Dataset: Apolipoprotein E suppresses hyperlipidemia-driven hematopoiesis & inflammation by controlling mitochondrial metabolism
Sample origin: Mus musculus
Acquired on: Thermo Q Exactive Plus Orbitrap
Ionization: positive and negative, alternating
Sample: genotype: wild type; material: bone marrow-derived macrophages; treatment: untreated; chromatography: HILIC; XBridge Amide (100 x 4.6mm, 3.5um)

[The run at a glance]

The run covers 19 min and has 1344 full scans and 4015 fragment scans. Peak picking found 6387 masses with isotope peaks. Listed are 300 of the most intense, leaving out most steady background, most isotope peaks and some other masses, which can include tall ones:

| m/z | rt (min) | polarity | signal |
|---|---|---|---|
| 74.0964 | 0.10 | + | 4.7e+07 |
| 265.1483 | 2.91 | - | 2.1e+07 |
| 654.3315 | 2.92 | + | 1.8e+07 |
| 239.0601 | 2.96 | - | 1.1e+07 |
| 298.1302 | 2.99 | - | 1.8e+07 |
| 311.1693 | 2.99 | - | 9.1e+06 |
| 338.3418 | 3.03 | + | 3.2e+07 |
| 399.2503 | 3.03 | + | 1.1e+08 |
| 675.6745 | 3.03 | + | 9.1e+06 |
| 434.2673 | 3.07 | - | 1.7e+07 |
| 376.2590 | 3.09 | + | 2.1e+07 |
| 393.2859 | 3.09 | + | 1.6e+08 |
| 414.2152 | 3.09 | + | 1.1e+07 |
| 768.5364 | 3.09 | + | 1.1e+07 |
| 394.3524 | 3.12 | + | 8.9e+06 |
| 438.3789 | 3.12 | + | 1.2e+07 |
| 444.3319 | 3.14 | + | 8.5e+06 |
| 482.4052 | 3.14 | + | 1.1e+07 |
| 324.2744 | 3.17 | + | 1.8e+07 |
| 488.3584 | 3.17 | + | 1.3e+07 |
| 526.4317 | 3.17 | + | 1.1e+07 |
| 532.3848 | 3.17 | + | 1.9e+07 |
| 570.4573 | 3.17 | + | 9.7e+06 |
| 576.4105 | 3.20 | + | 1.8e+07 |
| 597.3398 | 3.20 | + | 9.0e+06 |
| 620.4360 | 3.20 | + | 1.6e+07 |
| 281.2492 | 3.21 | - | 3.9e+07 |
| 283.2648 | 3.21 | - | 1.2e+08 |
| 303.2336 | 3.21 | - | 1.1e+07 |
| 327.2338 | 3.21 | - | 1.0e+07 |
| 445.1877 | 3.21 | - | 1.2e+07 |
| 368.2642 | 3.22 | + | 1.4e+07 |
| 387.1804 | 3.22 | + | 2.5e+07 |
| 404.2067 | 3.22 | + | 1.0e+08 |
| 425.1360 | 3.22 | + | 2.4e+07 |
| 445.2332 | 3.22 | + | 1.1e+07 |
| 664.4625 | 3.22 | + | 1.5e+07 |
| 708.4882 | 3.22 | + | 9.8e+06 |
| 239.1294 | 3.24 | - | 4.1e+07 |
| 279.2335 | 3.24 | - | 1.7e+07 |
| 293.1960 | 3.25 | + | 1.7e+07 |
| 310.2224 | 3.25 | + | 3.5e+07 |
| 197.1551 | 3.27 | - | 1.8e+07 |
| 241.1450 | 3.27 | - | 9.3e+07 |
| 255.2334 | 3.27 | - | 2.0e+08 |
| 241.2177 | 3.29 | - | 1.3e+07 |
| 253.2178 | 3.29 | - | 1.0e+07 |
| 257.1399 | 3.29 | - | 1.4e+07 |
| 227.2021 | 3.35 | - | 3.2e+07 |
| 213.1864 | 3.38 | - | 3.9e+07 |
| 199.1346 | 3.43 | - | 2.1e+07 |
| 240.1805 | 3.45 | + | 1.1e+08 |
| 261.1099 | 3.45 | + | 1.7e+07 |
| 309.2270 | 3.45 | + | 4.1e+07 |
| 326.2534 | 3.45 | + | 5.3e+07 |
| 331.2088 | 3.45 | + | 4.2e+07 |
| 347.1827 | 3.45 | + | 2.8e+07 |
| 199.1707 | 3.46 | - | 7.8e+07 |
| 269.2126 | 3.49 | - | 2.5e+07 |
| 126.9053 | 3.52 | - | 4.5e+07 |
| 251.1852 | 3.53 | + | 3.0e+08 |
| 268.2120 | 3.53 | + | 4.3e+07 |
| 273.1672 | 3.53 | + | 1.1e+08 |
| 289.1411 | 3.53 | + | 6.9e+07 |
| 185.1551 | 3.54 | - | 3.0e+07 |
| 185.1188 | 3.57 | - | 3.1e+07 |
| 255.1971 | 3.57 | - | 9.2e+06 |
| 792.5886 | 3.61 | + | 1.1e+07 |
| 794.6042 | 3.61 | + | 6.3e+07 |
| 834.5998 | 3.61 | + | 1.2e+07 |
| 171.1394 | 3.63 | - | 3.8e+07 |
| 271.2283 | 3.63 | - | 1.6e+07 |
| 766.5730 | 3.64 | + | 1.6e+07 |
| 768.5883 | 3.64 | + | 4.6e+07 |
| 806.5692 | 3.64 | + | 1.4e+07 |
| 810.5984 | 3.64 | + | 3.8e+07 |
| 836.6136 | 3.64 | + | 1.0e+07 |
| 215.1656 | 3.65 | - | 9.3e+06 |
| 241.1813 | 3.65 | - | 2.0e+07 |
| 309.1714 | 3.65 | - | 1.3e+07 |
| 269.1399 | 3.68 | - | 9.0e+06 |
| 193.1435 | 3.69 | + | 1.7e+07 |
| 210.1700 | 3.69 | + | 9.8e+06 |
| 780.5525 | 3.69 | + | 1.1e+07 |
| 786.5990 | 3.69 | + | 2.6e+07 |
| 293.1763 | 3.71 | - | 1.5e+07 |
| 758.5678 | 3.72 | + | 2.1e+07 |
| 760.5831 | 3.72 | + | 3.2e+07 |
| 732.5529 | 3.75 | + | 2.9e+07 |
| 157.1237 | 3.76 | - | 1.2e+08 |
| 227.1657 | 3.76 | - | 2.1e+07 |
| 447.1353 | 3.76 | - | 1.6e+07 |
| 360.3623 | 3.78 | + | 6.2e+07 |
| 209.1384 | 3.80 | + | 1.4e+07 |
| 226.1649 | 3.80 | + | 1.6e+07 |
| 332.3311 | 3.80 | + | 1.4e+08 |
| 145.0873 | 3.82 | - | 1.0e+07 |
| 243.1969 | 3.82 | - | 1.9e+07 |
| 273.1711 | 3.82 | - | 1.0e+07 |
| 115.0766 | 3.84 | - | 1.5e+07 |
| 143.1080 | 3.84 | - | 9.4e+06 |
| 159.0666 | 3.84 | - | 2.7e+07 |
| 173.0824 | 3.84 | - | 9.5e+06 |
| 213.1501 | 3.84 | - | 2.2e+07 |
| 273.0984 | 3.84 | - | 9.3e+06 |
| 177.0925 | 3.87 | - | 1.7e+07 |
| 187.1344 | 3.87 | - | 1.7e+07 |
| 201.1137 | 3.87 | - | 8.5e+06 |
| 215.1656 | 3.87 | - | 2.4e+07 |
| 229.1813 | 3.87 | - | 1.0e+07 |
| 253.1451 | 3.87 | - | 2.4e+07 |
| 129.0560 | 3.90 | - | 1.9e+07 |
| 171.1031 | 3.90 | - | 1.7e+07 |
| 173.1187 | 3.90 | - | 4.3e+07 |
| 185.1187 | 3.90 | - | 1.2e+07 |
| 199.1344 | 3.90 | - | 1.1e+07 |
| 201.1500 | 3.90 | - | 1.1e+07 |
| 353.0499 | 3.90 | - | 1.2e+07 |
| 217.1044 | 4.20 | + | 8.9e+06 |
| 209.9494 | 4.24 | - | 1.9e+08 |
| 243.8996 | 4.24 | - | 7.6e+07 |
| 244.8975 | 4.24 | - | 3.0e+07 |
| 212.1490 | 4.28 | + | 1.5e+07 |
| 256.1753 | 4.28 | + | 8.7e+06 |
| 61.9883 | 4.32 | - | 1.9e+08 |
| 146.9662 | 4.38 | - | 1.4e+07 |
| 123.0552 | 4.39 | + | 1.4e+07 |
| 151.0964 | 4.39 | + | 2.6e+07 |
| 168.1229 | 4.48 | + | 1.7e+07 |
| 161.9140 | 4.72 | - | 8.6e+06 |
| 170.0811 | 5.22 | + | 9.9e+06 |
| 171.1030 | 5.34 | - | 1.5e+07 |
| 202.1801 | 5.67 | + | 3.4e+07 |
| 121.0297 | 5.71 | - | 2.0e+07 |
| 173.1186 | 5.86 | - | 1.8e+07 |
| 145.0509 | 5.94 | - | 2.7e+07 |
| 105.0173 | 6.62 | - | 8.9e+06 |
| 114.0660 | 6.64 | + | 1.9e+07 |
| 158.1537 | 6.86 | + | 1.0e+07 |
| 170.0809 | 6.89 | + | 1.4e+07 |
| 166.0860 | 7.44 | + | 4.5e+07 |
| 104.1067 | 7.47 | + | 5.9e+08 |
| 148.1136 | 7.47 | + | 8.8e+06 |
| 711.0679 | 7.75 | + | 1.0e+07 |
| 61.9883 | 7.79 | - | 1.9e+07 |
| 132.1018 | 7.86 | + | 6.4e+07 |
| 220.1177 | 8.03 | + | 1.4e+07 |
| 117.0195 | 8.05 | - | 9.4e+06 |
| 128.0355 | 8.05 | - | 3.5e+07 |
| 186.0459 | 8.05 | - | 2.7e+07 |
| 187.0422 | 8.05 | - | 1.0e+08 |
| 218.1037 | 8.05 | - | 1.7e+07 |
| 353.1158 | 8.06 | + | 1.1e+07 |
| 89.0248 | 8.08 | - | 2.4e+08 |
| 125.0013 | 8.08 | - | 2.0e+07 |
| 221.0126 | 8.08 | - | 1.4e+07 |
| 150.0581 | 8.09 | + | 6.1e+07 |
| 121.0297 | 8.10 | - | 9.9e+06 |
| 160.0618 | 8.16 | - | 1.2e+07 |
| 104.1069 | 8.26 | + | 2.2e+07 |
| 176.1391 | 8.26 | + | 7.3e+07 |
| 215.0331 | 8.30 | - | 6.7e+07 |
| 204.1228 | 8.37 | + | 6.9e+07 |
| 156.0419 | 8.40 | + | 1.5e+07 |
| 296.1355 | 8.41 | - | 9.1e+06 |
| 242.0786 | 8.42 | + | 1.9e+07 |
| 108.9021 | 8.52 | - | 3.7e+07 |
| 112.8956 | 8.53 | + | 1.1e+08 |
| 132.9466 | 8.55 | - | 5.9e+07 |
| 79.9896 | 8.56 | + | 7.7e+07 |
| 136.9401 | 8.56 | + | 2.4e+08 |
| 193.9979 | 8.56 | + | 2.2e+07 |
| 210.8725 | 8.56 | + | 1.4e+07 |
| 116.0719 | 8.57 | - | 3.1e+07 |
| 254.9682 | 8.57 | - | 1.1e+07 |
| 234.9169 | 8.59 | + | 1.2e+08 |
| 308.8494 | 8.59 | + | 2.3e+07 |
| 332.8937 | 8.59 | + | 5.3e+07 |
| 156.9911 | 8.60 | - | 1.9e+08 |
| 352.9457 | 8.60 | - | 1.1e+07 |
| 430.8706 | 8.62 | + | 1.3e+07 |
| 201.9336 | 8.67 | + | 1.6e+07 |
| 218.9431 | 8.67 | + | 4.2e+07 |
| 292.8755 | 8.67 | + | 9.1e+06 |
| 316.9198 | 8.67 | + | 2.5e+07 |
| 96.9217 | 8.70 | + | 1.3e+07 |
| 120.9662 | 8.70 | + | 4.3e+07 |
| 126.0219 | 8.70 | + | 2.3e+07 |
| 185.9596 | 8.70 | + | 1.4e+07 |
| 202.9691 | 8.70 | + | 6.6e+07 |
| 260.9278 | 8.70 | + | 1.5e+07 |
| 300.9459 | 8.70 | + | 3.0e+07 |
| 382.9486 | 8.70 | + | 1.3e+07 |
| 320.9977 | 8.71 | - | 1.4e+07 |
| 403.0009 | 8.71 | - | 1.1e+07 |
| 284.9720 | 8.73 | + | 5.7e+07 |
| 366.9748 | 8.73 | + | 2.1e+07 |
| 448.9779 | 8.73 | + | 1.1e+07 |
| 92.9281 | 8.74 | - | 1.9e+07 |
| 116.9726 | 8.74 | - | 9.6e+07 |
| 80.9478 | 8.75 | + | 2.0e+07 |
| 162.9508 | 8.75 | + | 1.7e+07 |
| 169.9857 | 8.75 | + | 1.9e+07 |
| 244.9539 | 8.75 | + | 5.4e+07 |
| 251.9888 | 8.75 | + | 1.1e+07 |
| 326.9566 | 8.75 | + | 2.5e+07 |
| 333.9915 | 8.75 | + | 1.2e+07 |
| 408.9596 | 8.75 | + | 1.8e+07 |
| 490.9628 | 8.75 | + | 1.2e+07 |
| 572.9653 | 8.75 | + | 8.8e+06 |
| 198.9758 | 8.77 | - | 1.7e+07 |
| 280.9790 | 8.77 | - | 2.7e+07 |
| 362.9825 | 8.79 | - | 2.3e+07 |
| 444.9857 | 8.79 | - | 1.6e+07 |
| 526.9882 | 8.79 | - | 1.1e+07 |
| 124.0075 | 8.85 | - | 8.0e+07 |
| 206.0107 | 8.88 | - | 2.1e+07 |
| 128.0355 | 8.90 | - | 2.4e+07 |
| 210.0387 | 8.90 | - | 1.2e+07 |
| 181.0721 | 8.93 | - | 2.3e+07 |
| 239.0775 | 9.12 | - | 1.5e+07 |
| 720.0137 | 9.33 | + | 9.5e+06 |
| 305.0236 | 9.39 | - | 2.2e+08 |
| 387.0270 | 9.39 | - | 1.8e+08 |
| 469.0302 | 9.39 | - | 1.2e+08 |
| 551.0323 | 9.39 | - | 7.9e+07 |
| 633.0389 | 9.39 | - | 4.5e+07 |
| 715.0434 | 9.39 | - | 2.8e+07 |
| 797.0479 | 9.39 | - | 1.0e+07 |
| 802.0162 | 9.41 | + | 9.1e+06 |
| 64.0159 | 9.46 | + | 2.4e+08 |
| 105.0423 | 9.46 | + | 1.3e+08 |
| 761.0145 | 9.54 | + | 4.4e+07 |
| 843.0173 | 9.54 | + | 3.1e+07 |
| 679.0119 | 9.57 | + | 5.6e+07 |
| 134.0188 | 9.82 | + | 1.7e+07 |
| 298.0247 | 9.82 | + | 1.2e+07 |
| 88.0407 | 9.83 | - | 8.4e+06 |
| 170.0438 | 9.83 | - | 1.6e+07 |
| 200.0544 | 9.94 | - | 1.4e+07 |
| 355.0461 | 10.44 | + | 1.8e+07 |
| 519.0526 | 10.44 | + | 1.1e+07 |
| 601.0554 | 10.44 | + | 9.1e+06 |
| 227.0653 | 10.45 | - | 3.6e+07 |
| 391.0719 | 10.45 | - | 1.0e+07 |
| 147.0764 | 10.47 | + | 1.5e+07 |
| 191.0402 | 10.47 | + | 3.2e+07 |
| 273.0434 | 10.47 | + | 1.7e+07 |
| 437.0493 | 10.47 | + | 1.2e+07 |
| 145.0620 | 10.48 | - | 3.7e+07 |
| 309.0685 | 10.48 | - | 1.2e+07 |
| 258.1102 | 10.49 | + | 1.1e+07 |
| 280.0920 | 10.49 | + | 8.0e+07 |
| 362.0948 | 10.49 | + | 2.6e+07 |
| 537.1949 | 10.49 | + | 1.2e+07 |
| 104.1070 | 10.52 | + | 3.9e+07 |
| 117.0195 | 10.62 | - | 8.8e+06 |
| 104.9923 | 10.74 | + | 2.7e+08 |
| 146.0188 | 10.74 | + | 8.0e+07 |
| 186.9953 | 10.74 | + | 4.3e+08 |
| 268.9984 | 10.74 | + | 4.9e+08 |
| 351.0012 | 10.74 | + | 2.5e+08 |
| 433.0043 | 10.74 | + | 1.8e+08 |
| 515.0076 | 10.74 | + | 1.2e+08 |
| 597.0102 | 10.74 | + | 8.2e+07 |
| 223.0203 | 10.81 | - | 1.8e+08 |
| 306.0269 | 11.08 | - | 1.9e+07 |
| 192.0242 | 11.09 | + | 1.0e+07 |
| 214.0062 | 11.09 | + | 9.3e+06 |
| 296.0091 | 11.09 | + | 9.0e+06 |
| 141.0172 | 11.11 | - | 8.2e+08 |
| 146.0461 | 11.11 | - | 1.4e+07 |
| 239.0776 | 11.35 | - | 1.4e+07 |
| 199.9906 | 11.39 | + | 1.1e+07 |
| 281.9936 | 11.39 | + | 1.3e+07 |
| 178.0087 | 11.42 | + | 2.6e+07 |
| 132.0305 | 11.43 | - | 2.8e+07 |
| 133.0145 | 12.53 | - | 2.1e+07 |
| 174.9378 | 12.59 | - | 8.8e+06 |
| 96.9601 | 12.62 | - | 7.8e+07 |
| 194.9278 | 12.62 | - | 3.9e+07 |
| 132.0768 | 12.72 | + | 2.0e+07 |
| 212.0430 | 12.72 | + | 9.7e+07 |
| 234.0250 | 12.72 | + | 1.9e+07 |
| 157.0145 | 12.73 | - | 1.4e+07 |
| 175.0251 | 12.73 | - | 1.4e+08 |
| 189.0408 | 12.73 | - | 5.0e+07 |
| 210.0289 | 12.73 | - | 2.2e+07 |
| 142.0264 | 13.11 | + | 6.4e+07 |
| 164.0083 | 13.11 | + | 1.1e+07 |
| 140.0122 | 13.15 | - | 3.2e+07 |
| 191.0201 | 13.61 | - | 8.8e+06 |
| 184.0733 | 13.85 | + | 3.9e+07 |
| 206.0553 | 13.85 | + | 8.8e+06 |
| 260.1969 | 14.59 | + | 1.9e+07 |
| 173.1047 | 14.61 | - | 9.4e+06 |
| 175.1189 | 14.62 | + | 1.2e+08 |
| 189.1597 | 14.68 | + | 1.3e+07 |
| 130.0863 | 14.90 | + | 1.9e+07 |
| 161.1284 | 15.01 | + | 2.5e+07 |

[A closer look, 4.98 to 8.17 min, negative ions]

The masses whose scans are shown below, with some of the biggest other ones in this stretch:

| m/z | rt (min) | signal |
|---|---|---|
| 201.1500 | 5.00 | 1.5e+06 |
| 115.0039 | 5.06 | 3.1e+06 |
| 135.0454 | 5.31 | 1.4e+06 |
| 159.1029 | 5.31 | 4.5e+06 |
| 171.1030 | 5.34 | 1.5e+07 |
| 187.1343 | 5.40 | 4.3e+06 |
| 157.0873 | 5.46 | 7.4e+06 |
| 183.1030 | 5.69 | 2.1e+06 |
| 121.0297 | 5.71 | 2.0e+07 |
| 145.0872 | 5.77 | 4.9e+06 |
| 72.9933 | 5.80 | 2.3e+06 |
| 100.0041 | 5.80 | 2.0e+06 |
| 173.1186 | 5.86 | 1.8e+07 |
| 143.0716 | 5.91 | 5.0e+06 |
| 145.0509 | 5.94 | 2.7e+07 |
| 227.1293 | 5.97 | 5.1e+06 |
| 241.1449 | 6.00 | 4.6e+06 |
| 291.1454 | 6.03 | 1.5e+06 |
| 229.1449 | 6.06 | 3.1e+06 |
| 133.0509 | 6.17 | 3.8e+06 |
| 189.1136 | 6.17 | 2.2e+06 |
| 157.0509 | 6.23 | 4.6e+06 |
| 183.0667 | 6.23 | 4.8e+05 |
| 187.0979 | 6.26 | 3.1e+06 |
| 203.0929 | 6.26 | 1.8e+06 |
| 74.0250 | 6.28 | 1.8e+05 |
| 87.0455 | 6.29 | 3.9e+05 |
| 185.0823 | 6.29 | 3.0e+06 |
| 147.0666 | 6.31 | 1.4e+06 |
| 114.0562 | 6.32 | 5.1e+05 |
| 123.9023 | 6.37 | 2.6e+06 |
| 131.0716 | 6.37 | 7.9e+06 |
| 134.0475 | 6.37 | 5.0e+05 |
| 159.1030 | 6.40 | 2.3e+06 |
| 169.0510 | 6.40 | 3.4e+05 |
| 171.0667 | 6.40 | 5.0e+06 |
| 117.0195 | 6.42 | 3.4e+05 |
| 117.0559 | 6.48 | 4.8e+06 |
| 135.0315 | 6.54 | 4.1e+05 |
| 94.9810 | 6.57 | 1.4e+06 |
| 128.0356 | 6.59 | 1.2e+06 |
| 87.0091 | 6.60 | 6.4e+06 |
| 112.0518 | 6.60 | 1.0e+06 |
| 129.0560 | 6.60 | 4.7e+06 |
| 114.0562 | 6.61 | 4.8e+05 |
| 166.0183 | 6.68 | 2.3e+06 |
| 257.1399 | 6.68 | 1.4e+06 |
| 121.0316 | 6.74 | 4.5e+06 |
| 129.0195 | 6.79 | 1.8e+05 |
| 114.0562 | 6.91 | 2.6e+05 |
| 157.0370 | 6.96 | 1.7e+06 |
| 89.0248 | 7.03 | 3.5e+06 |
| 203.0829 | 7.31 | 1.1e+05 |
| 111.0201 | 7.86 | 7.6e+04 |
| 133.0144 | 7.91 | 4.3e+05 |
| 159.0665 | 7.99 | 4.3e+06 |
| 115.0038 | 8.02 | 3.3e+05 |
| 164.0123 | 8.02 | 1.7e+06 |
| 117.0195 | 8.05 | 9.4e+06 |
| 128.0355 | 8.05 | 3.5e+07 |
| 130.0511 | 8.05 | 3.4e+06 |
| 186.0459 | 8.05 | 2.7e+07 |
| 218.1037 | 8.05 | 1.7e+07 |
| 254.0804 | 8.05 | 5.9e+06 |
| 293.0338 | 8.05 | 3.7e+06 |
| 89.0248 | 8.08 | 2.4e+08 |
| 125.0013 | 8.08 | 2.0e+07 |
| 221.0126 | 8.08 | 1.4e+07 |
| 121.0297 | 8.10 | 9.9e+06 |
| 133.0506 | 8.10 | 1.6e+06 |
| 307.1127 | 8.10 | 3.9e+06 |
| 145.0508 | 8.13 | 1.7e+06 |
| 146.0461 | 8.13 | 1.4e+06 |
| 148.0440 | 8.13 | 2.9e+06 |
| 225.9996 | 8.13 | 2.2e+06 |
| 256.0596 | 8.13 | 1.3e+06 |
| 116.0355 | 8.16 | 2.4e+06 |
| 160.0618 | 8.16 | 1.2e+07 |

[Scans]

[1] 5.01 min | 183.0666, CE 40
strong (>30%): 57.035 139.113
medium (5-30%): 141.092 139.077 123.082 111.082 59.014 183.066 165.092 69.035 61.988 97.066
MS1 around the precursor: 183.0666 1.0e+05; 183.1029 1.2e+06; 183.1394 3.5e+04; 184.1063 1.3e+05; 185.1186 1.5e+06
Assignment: Composition C9H11O4-; not identified further.
Peaks:
  57.035 C3H5O-
  59.014 C2H3O2-
  69.035 C4H5O-
  97.066 C6H9O- (loss of C3H2O3)
  111.082 C7H11O- (loss of C2O3)
  139.077 C8H11O2- (loss of CO2)
  183.066 precursor

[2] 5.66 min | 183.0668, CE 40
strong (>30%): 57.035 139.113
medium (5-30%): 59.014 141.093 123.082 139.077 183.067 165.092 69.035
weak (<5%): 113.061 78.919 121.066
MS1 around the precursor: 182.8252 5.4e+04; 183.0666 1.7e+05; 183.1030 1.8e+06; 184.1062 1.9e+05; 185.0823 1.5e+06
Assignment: Composition C9H11O4-; not identified further.
Peaks:
  57.035 C3H5O-
  59.014 C2H3O2-
  69.035 C4H5O-
  113.061 C6H9O2- (loss of C3H2O2)
  121.066 C8H9O- (loss of CH2O3)
  139.077 C8H11O2- (loss of CO2)
  183.067 precursor

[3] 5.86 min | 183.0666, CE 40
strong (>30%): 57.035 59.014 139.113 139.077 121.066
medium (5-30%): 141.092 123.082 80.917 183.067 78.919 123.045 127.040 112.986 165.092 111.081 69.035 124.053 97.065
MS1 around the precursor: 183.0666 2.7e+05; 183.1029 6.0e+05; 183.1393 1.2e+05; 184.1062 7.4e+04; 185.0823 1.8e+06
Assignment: Ion C9H11O4-, likely [M-H]- of C9H12O4; structure open. The spectrum may be mixed.
Peaks:
  57.035 C3H5O-
  59.014 C2H3O2-
  69.035 C4H5O-
  97.065 C6H9O- (loss of C3H2O3)
  111.081 C7H11O- (loss of C2O3)
  121.066 C8H9O- (loss of CH2O3)
  123.045 C7H7O2- (loss of C2H4O2)
  127.040 C6H7O3- (loss of C3H4O)
  139.077 C8H11O2- (loss of CO2)
  183.067 precursor

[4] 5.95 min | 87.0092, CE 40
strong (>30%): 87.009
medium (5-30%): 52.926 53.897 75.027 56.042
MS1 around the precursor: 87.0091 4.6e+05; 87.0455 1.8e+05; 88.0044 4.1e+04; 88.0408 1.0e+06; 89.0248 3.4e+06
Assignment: Tentative composition C3H3O3-.

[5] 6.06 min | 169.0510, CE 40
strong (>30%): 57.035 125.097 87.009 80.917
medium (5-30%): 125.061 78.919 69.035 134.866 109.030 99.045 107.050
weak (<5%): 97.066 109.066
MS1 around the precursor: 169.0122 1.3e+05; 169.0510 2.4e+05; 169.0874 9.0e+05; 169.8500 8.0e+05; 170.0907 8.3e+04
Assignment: Tentative composition C8H9O4-. The spectrum may be mixed.
Peaks:
  57.035 C3H5O-
  69.035 C4H5O-
  87.009 C3H3O3- (loss of C5H6O)
  97.066 C6H9O- (loss of C2O3)
  99.045 C5H7O2- (loss of C3H2O2)
  107.050 C7H7O- (loss of CH2O3)
  109.030 C6H5O2- (loss of C2H4O2)
  125.061 C7H9O2- (loss of CO2)

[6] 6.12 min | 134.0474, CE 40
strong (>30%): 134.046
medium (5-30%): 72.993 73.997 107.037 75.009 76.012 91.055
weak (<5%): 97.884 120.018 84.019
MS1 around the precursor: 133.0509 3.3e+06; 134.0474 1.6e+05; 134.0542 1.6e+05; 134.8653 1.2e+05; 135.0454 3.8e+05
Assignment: Composition C5H4N5-; not identified further. The spectrum may be mixed.

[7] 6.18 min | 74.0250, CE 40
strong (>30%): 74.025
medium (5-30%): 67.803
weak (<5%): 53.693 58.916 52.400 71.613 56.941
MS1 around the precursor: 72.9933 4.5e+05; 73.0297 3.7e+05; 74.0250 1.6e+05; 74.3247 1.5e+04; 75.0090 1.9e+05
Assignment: Composition C2H4NO2-; not identified further. May be an in-source fragment.

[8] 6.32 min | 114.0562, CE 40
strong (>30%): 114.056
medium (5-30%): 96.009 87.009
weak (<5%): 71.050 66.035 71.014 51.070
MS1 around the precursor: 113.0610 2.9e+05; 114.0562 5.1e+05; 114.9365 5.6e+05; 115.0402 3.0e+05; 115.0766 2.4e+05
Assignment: Ion C5H8NO2-, likely [M-H]- of C5H9NO2; structure open.

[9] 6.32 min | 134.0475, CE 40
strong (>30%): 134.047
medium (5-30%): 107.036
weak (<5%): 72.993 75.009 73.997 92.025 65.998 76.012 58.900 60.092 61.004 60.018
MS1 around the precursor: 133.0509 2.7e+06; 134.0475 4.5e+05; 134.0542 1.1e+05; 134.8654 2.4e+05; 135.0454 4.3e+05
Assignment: Composition C5H4N5-; not identified further.

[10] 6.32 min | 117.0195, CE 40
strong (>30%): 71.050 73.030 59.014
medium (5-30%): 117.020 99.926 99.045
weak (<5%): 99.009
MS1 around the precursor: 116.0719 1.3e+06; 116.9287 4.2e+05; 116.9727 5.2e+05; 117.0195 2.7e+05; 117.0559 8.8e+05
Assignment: Composition C4H5O4-; not identified further. The spectrum may be mixed.

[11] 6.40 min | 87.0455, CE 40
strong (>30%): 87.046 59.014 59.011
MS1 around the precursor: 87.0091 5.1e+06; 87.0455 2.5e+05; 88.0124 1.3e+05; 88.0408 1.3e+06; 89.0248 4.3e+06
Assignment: Composition C4H7O2-; not identified further. May be an in-source fragment.
Peaks:
  59.014 C2H3O2- (loss of C2H4)
  87.046 precursor

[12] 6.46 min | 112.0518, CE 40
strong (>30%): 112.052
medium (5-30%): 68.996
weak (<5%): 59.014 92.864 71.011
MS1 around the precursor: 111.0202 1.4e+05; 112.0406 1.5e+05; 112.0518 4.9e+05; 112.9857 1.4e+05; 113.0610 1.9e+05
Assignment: Tentative composition C4H6N3O-.

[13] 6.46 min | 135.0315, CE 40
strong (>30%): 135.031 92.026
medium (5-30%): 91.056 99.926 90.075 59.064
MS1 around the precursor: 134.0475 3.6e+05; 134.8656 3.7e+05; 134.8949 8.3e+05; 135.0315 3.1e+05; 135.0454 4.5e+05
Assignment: Composition C5H3N4O-; not identified further.
Peaks:
  92.026 C4H2N3- (loss of HNCO)
  135.031 precursor

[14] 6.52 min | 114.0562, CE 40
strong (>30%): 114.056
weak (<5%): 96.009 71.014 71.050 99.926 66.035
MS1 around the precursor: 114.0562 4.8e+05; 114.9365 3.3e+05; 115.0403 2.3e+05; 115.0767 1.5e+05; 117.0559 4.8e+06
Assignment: Ion C5H8NO2-, likely [M-H]- of C5H9NO2; structure open.
Peaks:
  66.035 C4H4N- (loss of CH4O2)
  71.014 C3H3O2- (loss of C2H5N)
  71.050 C4H7O- (loss of HNCO)
  114.056 precursor

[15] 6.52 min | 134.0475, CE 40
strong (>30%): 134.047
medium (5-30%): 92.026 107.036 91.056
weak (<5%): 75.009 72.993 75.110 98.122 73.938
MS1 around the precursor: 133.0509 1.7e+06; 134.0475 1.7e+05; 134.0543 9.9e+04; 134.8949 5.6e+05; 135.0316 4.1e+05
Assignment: Composition C5H4N5-; not identified further.
Peaks:
  92.026 C4H2N3- (loss of CH2N2)
  107.036 C4H3N4- (loss of HCN)
  134.047 precursor

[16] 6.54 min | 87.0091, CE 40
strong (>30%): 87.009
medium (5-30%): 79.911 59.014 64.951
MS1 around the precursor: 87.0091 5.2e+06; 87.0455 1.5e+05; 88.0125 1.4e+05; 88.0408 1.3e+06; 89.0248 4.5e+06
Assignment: Ion C3H3O3-, likely [M-H]- of C3H4O3; structure open.

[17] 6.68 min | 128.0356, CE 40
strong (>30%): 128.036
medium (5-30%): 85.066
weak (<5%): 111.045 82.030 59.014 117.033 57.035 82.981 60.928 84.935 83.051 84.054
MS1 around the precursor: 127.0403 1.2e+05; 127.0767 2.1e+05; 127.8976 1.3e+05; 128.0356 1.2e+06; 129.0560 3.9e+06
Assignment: Composition C5H6NO3-; not identified further.

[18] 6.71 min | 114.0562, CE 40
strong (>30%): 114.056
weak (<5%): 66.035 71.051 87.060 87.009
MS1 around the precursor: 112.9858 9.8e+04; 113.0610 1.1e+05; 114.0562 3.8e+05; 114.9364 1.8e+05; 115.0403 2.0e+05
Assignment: Ion C5H8NO2-, likely [M-H]- of C5H9NO2; structure open.
Peaks:
  66.035 C4H4N- (loss of CH4O2)
  71.051 C4H7O- (loss of HNCO)
  114.056 precursor

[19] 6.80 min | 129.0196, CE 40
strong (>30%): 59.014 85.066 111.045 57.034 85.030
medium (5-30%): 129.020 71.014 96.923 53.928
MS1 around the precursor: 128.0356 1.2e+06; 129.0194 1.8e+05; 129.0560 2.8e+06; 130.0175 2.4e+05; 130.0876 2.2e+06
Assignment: Ion C5H5O4-, likely [M-H]- of C5H6O4; structure open.
Peaks:
  57.034 C3H5O- (loss of C2O3)
  59.014 C2H3O2- (loss of C3H2O2)
  71.014 C3H3O2- (loss of C2H2O2)
  85.030 C4H5O2- (loss of CO2)
  129.020 precursor
Chance of each structure for C5H6O4 [M-H]-:
  Itaconic acid, C=C(CC(=O)O)C(=O)O: 46%
  Acetylpyruvic acid, CC(=O)CC(=O)C(=O)O: 9%
  3-hydroxy-3-methyloxolane-2,5-dione, CC1(O)CC(=O)OC1=O: 4%
  O=C1CCC(C(=O)O)O1: 4%
  none of these: 37%

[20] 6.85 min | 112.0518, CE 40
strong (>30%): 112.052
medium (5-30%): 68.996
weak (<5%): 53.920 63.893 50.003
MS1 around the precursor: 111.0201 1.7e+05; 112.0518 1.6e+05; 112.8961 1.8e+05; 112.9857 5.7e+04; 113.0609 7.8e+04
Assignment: Tentative composition C4H6N3O-.

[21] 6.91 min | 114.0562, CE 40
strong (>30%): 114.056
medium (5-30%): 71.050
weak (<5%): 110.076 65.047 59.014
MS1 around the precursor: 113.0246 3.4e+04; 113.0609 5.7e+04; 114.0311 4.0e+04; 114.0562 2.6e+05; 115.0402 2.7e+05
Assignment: Ion C5H8NO2-, likely [M-H]- of C5H9NO2; structure open.
Peaks:
  59.014 C2H3O2- (loss of C3H5N)
  71.050 C4H7O- (loss of HNCO)
  114.056 precursor

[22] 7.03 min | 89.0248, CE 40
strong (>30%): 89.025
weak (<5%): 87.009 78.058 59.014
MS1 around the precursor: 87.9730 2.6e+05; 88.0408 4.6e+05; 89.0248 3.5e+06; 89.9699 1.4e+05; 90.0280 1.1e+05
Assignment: Ion C3H5O3-, likely [M-H]- of C3H6O3; structure open.

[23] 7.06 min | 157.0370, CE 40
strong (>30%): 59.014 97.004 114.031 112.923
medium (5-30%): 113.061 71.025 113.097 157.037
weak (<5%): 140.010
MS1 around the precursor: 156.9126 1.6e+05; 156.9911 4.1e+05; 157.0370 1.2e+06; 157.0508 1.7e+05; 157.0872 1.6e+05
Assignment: [M-H]- of C4H6N4O3, probably Allantoin, NC(=O)NC1N=C(O)N=C1O.
Peaks:
  59.014 C2H3O2- (loss of C2H2N4O)
  71.025 C2H3N2O- (loss of C2H2N2O2)
  97.004 C3HN2O2- (loss of CH4N2O)
  114.031 C3H4N3O2- (loss of HNCO)
  140.010 C4H2N3O3- (loss of NH3)
  157.037 precursor
Chance of each structure for C4H6N4O3 [M-H]-:
  Allantoin, NC(=O)NC1N=C(O)N=C1O: 79%
  (5-hydroxy-2-oxo-1H-imidazol-3-yl)urea, NC(=O)Nn1cc(O)[nH]c1=O: 3%
  none of these: 18%

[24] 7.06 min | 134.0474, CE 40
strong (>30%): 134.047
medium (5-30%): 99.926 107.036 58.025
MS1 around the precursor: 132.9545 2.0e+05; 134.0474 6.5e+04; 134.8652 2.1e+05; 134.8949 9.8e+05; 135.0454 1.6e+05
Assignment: Composition C5H4N5-; not identified further.

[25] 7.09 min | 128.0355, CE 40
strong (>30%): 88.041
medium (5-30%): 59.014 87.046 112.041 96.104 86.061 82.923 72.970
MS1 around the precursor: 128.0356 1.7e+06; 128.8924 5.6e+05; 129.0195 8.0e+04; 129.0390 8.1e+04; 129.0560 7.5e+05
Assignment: Tentative composition C5H6NO3-.
Peaks:
  59.014 C2H3O2- (loss of C3H3NO)

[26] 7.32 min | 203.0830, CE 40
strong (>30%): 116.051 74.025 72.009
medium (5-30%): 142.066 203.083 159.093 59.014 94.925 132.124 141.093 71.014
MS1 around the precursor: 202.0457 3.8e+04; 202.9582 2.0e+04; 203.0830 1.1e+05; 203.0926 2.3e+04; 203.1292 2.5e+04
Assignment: Level 2: Tryptophan | C11H12N2O2 | [M-H]- | NC(Cc1c[nH]c2ccccc12)C(=O)O A positional isomer or stereoisomer could give the same spectrum. Class: Organoheterocyclic compounds / Indoles and derivatives.
Peaks:
  72.009 C2H2NO2-
  74.025 C2H4NO2- glycinate
  116.051 C8H6N- (piece *c1c[nH]c2ccccc12)
  142.066 C10H8N- (loss of CH3NO2)
  159.093 C10H11N2- (loss of CO2)
  203.083 precursor

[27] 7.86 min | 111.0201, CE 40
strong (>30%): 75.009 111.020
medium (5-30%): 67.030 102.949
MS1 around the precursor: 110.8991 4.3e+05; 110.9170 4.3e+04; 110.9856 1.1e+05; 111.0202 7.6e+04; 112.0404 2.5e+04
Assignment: Ion C4H3N2O2-, likely [M-H]- of C4H4N2O2; structure open. The spectrum may be mixed.

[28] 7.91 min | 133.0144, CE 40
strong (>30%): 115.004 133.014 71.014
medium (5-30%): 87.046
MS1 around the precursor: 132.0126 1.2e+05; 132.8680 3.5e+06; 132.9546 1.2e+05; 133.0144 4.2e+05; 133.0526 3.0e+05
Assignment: Composition C4H5O5-; not identified further.
Peaks:
  71.014 C3H3O2- (loss of CH2O3)
  115.004 C4H3O4- (loss of H2O)
  133.014 precursor

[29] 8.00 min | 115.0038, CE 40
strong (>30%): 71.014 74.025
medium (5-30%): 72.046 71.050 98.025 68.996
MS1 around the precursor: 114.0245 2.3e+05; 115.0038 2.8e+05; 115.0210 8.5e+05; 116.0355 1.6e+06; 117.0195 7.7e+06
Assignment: Composition C4H3O4-; not identified further.
Peaks:
  71.014 C3H3O2- (loss of CO2)

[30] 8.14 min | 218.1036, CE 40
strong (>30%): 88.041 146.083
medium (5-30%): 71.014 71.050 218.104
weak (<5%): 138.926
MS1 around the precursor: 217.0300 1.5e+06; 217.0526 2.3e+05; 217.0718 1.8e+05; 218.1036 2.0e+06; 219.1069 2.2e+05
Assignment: [M-H]-, C9H17NO5, CC(C)(CO)C(O)C(=O)NCCC(=O)O, pantothenic acid [level 2]. Class: Organooxygen compounds.
Peaks:
  71.014 C3H3O2-
  71.050 C4H7O- (piece *C(C)(C)CO)
  88.041 C3H6NO2-
  146.083 C6H12NO3- (piece *NC(=O)C(O)C(C)(C)CO)
  218.104 precursor

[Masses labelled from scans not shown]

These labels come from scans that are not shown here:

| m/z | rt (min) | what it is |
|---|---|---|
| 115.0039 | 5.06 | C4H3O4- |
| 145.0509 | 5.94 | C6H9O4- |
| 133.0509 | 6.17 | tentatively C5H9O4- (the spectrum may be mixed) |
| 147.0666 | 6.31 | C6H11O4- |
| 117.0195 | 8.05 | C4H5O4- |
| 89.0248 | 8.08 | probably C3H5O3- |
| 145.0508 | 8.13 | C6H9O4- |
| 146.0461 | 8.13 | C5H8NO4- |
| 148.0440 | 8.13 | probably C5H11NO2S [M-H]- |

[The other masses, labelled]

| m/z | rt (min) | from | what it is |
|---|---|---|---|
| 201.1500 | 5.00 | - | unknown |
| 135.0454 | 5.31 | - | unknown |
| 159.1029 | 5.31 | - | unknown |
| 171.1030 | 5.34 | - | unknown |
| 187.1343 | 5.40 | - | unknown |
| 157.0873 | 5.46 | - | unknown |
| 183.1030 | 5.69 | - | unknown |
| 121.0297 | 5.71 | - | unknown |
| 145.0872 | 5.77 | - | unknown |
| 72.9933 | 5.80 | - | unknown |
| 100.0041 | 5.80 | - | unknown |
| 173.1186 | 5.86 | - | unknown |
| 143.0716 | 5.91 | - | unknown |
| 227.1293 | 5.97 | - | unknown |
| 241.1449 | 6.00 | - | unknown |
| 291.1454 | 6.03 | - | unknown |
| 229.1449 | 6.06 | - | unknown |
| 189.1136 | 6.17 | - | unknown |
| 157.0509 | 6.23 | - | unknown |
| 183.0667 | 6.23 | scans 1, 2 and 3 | probably C9H12O4 [M-H]- (the spectrum may be mixed) |
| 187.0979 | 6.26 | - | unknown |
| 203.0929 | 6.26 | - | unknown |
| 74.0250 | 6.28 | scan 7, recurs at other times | probably C2H4NO2- (perhaps background, or a peak's tail) |
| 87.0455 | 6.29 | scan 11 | probably C4H7O2- |
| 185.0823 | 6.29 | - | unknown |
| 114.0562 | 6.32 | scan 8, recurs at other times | probably C5H9NO2 [M-H]- (perhaps background, or a peak's tail) |
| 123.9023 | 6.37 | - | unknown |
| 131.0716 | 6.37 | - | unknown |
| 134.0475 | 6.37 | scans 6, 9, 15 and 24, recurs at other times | probably C5H4N5- (the spectrum may be mixed) (perhaps background, or a peak's tail) |
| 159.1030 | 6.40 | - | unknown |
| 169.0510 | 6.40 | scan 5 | tentatively C8H9O4- (the spectrum may be mixed) |
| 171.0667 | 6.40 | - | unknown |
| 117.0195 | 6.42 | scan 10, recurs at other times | probably C4H5O4- (the spectrum may be mixed) (perhaps background, or a peak's tail) |
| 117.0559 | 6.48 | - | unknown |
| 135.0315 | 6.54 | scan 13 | C5H3N4O- |
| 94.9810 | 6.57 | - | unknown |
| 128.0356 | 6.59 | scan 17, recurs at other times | probably C5H6NO3- (perhaps background, or a peak's tail) |
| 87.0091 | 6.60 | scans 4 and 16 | probably C3H4O3 [M-H]- |
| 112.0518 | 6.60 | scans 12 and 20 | tentatively C4H6N3O- |
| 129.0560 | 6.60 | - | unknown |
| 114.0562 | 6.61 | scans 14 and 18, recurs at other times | probably C5H9NO2 [M-H]- (perhaps background, or a peak's tail) |
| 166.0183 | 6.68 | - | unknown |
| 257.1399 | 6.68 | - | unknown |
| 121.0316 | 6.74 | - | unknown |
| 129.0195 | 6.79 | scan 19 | probably C5H6O4 [M-H]- |
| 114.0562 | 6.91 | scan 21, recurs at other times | probably C5H9NO2 [M-H]- (perhaps background, or a peak's tail) |
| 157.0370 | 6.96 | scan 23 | likely Allantoin, C4H6N4O3 [M-H]- |
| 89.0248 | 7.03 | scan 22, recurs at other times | probably C3H6O3 [M-H]- (perhaps background, or a peak's tail) |
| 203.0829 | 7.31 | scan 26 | putatively Tryptophan, C11H12N2O2 [M-H]- |
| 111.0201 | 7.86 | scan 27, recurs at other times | probably C4H4N2O2 [M-H]- (the spectrum may be mixed) (perhaps background, or a peak's tail) |
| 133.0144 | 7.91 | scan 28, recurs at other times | C4H5O5- (perhaps background, or a peak's tail) |
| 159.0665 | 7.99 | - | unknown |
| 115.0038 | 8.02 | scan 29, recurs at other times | C4H3O4- (perhaps background, or a peak's tail) |
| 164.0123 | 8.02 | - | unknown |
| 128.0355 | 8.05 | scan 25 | tentatively C5H6NO3- |
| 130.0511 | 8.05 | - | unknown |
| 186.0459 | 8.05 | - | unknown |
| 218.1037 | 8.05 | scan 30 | putatively pantothenic acid, C9H17NO5 [M-H]- |
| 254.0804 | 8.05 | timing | probably [M+Cl]- of the molecule that gives 218.1037 (putatively pantothenic acid) |
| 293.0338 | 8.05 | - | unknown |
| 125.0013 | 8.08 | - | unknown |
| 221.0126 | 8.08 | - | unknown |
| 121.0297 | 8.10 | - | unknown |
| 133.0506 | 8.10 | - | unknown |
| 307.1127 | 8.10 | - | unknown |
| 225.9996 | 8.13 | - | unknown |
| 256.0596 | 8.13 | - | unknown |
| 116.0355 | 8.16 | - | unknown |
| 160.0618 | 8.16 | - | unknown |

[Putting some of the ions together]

- At 8.05 min, 2 masses probably come from one molecule, putatively pantothenic acid (C9H17NO5): 218.1037 [M-H]- and 254.0804 [M+Cl]-.